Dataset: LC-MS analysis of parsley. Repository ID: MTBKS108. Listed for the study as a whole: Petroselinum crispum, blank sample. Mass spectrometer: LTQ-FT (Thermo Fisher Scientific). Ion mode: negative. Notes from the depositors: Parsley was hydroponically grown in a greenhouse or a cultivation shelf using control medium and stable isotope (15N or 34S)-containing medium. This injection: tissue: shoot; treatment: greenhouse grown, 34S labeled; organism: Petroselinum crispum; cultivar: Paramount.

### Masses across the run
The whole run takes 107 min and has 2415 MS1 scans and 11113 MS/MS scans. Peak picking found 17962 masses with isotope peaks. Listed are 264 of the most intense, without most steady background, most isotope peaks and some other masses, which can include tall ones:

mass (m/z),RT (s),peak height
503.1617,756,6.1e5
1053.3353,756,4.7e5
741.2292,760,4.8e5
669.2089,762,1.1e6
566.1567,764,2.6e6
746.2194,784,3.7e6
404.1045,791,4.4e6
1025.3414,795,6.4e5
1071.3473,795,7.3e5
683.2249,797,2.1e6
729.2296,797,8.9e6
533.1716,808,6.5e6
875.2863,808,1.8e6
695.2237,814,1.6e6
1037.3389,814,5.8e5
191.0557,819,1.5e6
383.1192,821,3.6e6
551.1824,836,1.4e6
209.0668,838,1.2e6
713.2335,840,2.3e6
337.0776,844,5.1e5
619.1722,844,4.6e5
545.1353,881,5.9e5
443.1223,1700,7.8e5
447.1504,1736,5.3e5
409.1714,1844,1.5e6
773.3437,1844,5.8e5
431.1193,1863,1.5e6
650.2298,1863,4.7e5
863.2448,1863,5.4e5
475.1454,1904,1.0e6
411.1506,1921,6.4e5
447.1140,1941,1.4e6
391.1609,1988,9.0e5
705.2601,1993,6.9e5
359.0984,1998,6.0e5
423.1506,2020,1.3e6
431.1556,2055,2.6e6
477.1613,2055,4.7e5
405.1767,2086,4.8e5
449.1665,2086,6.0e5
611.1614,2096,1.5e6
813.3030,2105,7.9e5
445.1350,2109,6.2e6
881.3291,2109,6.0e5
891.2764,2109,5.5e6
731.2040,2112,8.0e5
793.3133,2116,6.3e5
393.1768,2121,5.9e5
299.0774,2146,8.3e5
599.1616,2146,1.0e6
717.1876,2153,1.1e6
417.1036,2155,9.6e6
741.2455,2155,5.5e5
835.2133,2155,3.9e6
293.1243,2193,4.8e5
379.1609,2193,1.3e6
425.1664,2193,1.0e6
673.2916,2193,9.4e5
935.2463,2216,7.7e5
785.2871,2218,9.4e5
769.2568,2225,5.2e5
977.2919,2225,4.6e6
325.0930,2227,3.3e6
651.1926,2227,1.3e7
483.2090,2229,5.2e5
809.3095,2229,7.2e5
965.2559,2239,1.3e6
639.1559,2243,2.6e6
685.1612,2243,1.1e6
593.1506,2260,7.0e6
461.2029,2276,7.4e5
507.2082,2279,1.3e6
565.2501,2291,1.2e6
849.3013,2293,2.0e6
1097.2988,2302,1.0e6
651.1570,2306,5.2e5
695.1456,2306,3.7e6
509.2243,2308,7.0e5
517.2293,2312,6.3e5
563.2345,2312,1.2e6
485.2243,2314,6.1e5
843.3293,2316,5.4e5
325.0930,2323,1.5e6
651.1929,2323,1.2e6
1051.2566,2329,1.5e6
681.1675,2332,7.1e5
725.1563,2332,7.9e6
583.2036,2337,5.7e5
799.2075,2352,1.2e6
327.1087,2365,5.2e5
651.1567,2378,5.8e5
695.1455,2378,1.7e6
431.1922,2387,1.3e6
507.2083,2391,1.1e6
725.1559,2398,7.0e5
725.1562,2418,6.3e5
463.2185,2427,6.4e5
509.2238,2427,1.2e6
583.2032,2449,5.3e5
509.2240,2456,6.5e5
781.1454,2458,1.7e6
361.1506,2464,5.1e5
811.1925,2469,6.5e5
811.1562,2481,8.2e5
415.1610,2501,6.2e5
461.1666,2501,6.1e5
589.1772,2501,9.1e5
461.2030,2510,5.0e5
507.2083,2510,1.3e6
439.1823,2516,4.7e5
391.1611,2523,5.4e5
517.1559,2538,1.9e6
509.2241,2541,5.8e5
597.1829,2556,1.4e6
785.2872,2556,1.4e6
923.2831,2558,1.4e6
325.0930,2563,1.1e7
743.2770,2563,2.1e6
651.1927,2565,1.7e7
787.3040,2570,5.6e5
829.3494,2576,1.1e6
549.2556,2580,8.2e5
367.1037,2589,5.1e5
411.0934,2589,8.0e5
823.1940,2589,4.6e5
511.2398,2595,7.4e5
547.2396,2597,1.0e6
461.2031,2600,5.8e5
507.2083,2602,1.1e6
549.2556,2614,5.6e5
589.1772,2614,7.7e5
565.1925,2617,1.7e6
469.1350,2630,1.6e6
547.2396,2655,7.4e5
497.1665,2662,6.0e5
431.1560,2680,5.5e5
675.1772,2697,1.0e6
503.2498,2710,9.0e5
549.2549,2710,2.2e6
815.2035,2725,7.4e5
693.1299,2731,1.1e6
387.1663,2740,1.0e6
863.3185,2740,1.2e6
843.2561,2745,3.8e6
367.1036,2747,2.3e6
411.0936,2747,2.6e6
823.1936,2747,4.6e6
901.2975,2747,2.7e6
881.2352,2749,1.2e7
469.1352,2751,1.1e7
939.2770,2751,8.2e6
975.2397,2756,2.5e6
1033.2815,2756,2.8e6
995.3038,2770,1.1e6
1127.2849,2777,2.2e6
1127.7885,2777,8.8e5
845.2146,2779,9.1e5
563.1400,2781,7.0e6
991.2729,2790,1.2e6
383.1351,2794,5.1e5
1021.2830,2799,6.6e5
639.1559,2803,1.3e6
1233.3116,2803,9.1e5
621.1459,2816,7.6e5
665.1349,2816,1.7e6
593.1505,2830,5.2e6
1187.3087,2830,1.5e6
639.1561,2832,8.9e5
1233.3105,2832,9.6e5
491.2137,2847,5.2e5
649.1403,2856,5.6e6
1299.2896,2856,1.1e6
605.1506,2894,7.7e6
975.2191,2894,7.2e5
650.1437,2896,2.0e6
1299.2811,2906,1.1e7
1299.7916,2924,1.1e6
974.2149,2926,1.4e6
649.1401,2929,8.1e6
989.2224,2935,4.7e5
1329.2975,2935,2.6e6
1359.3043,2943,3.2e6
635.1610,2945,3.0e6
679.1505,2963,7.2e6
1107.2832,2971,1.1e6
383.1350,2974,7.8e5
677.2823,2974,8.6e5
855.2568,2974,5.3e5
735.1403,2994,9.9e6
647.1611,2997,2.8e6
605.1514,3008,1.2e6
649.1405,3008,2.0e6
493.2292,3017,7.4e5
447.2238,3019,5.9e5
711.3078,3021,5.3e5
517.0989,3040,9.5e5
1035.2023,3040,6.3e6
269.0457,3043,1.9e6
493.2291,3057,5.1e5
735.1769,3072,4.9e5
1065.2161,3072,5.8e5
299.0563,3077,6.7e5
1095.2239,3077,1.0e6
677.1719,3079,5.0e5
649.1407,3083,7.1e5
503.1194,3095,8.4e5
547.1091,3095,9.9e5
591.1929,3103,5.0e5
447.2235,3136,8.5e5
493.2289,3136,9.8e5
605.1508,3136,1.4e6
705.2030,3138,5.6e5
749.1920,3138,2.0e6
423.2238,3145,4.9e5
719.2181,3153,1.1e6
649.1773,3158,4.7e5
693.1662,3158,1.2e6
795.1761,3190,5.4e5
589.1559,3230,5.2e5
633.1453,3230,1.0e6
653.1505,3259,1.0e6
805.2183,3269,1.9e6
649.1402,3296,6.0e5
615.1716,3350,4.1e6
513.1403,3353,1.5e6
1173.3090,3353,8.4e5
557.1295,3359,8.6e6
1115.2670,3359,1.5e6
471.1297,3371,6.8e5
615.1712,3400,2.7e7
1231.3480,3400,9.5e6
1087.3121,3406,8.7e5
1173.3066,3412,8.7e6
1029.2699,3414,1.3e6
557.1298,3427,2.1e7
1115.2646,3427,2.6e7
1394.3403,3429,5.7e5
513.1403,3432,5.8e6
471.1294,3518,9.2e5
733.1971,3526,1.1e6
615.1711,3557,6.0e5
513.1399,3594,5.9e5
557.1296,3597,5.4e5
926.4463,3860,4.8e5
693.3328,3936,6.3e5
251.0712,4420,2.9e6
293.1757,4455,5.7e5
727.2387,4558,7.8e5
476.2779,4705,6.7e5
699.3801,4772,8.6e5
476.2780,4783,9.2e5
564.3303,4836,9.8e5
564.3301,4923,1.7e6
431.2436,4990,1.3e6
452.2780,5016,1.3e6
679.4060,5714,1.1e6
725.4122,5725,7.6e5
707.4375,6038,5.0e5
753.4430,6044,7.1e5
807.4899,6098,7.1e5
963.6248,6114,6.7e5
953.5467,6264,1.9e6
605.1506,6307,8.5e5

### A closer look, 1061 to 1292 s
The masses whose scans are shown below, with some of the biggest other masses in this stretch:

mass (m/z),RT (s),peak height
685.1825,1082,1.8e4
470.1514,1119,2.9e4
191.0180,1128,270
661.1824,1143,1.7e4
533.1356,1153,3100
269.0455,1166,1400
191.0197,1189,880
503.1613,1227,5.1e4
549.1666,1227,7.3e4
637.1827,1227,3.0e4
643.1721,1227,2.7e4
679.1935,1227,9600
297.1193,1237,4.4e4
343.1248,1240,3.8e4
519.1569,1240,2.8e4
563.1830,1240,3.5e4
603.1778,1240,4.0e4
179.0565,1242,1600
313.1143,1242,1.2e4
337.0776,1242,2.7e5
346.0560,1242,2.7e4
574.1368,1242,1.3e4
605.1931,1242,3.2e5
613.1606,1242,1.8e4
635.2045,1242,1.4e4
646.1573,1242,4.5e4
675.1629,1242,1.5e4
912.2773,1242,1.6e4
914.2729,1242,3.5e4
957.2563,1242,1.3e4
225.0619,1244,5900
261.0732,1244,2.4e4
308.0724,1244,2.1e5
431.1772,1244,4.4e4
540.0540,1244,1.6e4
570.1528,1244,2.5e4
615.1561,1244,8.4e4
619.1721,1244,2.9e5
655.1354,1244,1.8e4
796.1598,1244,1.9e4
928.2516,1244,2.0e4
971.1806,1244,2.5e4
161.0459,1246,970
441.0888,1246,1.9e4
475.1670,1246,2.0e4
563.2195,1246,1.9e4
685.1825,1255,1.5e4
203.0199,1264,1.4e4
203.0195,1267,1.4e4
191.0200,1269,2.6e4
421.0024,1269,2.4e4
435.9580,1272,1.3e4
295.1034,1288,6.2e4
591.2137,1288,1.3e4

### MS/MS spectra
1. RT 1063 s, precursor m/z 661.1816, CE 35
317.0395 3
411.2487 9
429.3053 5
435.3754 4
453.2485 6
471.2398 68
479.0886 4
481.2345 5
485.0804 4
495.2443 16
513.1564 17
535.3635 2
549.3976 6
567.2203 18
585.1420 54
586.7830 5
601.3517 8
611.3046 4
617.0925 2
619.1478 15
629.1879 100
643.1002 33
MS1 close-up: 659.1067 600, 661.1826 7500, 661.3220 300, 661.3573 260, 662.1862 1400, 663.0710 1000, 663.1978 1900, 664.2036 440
Candidate ion formulas, none certain: C22H38N4O15PS- 0.22. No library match.

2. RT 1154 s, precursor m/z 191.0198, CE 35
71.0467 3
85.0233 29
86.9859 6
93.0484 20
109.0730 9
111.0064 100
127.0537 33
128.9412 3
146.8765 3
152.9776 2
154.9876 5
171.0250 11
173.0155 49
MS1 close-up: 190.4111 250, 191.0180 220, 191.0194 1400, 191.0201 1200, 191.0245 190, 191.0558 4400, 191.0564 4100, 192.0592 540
C6H7O7-; most likely C6H8O7 as [M-H]-. No structure assigned. Some main peaks are unassigned, so the spectrum may be mixed. The spectrum may be mixed.

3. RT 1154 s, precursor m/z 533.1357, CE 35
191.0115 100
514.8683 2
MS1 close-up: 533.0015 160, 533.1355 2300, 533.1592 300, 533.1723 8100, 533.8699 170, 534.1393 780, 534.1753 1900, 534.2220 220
Candidate ion formulas, none certain: C22H30ClN2O9S- 0.10. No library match. The spectrum may be mixed.

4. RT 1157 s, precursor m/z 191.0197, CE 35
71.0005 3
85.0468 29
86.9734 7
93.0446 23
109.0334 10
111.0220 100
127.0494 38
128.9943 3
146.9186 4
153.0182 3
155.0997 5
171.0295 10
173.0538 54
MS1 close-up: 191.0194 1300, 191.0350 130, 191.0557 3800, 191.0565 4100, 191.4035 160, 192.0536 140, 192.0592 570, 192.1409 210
Tentative composition C6H7O7-. A better scan would help confirm this. Some main peaks are unassigned, so the spectrum may be mixed. The spectrum may be mixed.

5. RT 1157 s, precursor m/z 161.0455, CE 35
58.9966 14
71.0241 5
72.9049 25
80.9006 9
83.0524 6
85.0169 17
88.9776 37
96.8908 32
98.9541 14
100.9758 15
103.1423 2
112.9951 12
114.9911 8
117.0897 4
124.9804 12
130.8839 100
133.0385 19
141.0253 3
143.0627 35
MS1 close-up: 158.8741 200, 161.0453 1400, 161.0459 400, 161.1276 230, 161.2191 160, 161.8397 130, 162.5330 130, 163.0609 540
Tentative composition C6H9O5-. A better scan would help confirm this. Some main peaks are unassigned, so the spectrum may be mixed.

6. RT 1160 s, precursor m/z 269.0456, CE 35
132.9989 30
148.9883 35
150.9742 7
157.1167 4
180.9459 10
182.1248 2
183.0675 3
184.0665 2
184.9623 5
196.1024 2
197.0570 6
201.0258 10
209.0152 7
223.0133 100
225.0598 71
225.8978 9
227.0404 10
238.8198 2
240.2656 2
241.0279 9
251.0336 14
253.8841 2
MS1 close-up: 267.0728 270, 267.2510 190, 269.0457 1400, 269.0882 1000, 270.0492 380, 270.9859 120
Tentative composition C15H9O5-.

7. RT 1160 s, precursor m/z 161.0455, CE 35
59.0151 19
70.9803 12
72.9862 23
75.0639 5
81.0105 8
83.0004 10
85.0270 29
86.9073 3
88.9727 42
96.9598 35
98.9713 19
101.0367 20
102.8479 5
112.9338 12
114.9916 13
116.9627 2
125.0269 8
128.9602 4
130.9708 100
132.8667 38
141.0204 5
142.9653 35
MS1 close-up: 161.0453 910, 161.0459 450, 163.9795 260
Tentative composition C6H9O5-. Some main peaks are unassigned, so the spectrum may be mixed.

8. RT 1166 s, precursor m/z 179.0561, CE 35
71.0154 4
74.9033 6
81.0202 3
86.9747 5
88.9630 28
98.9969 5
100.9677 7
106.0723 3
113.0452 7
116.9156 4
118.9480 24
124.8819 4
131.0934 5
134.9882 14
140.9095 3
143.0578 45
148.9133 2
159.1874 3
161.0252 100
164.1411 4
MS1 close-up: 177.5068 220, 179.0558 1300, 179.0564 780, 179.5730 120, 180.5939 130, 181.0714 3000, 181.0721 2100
Tentative composition C6H11O6-. Some main peaks are unassigned, so the spectrum may be mixed.

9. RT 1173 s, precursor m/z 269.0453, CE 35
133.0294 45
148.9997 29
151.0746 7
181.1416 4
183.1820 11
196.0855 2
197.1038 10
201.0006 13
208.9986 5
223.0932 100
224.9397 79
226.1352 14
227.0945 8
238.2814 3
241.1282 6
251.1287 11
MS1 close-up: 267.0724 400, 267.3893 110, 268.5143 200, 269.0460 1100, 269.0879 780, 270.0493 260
Tentative composition C15H9O5-. Some main peaks are unassigned, so the spectrum may be mixed.

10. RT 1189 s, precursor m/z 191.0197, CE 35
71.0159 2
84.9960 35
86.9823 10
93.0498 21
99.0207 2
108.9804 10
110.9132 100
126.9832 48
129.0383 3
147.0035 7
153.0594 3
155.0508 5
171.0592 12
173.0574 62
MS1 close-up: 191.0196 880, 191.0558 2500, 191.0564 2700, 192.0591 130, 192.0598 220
Tentative composition C6H7O7-. A better scan would help confirm this. Some main peaks are unassigned, so the spectrum may be mixed. The spectrum may be mixed.

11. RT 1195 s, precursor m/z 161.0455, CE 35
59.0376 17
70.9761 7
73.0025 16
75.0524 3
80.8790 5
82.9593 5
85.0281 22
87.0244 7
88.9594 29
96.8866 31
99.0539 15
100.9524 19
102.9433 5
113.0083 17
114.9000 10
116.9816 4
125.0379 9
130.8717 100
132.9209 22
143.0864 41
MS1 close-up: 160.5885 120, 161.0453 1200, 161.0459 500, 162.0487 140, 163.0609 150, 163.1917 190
Tentative composition C6H9O5-. Some main peaks are unassigned, so the spectrum may be mixed.

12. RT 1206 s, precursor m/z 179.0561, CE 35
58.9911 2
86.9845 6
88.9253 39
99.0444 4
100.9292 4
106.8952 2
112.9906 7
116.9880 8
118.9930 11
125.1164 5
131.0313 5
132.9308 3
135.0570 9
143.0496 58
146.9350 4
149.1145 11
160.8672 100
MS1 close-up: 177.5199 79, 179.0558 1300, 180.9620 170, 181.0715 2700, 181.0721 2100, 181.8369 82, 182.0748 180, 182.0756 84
Tentative composition C6H11O6-. Some main peaks are unassigned, so the spectrum may be mixed.

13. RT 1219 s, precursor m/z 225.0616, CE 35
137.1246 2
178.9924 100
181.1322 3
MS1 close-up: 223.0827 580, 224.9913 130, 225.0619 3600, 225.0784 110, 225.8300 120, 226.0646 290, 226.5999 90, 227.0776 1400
Tentative composition C7H13O8-. A better scan would help confirm this. Some main peaks are unassigned, so the spectrum may be mixed.

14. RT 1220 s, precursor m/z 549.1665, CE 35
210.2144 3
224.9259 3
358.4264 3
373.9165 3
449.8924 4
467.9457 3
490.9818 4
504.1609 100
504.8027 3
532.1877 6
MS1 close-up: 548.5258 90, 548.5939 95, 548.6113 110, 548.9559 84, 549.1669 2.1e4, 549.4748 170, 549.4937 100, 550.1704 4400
Tentative composition C19H33O18-. A better scan would help confirm this. Some main peaks are unassigned, so the spectrum may be mixed.

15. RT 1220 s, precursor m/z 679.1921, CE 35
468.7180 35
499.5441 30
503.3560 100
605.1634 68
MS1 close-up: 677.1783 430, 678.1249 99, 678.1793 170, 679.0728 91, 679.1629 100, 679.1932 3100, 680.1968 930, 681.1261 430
Tentative composition C24H39O22-. A better scan would help confirm this. Some main peaks are unassigned, so the spectrum may be mixed.

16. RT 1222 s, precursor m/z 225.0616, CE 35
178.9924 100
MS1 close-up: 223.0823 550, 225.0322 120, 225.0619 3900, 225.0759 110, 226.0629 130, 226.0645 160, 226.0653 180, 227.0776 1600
Tentative composition C7H13O8-. Some main peaks are unassigned, so the spectrum may be mixed.

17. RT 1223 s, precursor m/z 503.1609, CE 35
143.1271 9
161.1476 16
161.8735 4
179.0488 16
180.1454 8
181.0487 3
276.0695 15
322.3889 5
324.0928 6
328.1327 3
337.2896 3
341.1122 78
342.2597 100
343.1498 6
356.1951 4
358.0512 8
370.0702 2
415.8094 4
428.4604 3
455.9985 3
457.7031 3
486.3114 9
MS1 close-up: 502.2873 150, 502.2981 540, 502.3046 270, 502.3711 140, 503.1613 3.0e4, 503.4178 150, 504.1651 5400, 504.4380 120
Tentative composition C18H31O16-. This ion alone may not settle the call. Some main peaks are unassigned, so the spectrum may be mixed.

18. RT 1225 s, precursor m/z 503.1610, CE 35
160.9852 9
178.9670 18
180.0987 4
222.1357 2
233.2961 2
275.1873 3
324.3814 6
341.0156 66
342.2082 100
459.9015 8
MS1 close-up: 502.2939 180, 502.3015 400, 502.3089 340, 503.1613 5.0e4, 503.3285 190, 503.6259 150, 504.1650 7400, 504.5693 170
Tentative composition C18H31O16-. This ion alone may not settle the call. Some main peaks are unassigned, so the spectrum may be mixed.

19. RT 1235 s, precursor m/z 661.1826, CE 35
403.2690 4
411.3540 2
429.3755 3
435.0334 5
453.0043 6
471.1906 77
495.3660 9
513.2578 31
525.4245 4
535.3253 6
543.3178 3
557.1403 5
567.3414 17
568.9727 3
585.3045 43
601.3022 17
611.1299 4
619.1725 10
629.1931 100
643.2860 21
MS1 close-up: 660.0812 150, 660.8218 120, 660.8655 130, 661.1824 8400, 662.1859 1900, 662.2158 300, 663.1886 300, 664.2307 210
Tentative composition C24H37O21-. This ion alone may not settle the call.

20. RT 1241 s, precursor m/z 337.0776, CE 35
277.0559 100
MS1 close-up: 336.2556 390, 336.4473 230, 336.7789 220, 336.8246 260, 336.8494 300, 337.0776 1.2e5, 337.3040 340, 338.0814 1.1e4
Ion formula C12H17O11-; adduct and structure open.

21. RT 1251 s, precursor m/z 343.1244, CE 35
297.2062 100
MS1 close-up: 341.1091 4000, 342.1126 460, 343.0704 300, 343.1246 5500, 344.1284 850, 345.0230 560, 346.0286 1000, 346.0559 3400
Tentative composition C12H23O11-. Some main peaks are unassigned, so the spectrum may be mixed.

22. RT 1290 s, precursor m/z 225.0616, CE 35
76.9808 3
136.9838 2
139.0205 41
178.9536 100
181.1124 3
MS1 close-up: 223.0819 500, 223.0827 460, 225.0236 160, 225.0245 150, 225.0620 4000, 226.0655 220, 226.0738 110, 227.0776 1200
Tentative composition C7H13O8-. Some main peaks are unassigned, so the spectrum may be mixed.

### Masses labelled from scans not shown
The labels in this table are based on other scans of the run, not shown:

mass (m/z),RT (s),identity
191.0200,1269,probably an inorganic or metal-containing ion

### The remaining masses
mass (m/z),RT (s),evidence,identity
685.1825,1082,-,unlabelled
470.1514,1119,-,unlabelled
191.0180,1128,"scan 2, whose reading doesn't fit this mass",unlabelled
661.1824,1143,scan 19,tentatively C24H37O21-
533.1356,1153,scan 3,unlabelled
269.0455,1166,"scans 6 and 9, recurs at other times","tentatively C15H9O5- (perhaps background, or a peak's tail)"
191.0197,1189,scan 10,tentatively C6H7O7- (the spectrum may be mixed)
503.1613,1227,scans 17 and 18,tentatively C18H31O16- (the spectrum may be mixed)
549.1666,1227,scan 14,tentatively C19H33O18- (the spectrum may be mixed)
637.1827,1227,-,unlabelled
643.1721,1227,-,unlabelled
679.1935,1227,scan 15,tentatively C24H39O22- (the spectrum may be mixed)
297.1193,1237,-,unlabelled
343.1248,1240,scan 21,tentatively C12H23O11- (the spectrum may be mixed)
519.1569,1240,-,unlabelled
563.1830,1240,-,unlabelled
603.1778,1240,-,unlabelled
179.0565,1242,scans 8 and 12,tentatively C6H11O6- (the spectrum may be mixed)
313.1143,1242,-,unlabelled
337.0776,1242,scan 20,C12H17O11-
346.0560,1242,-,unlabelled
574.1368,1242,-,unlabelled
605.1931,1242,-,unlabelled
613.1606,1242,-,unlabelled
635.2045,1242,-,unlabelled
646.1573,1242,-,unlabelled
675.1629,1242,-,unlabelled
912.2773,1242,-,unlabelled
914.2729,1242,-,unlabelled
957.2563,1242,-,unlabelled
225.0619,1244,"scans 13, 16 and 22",tentatively C7H13O8- (the spectrum may be mixed)
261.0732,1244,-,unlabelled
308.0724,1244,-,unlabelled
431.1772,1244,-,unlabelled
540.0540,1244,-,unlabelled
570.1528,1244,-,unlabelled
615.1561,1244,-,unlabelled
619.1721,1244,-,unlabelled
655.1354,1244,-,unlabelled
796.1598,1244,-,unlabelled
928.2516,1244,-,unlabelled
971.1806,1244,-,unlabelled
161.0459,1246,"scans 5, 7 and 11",tentatively C6H9O5- (the spectrum may be mixed)
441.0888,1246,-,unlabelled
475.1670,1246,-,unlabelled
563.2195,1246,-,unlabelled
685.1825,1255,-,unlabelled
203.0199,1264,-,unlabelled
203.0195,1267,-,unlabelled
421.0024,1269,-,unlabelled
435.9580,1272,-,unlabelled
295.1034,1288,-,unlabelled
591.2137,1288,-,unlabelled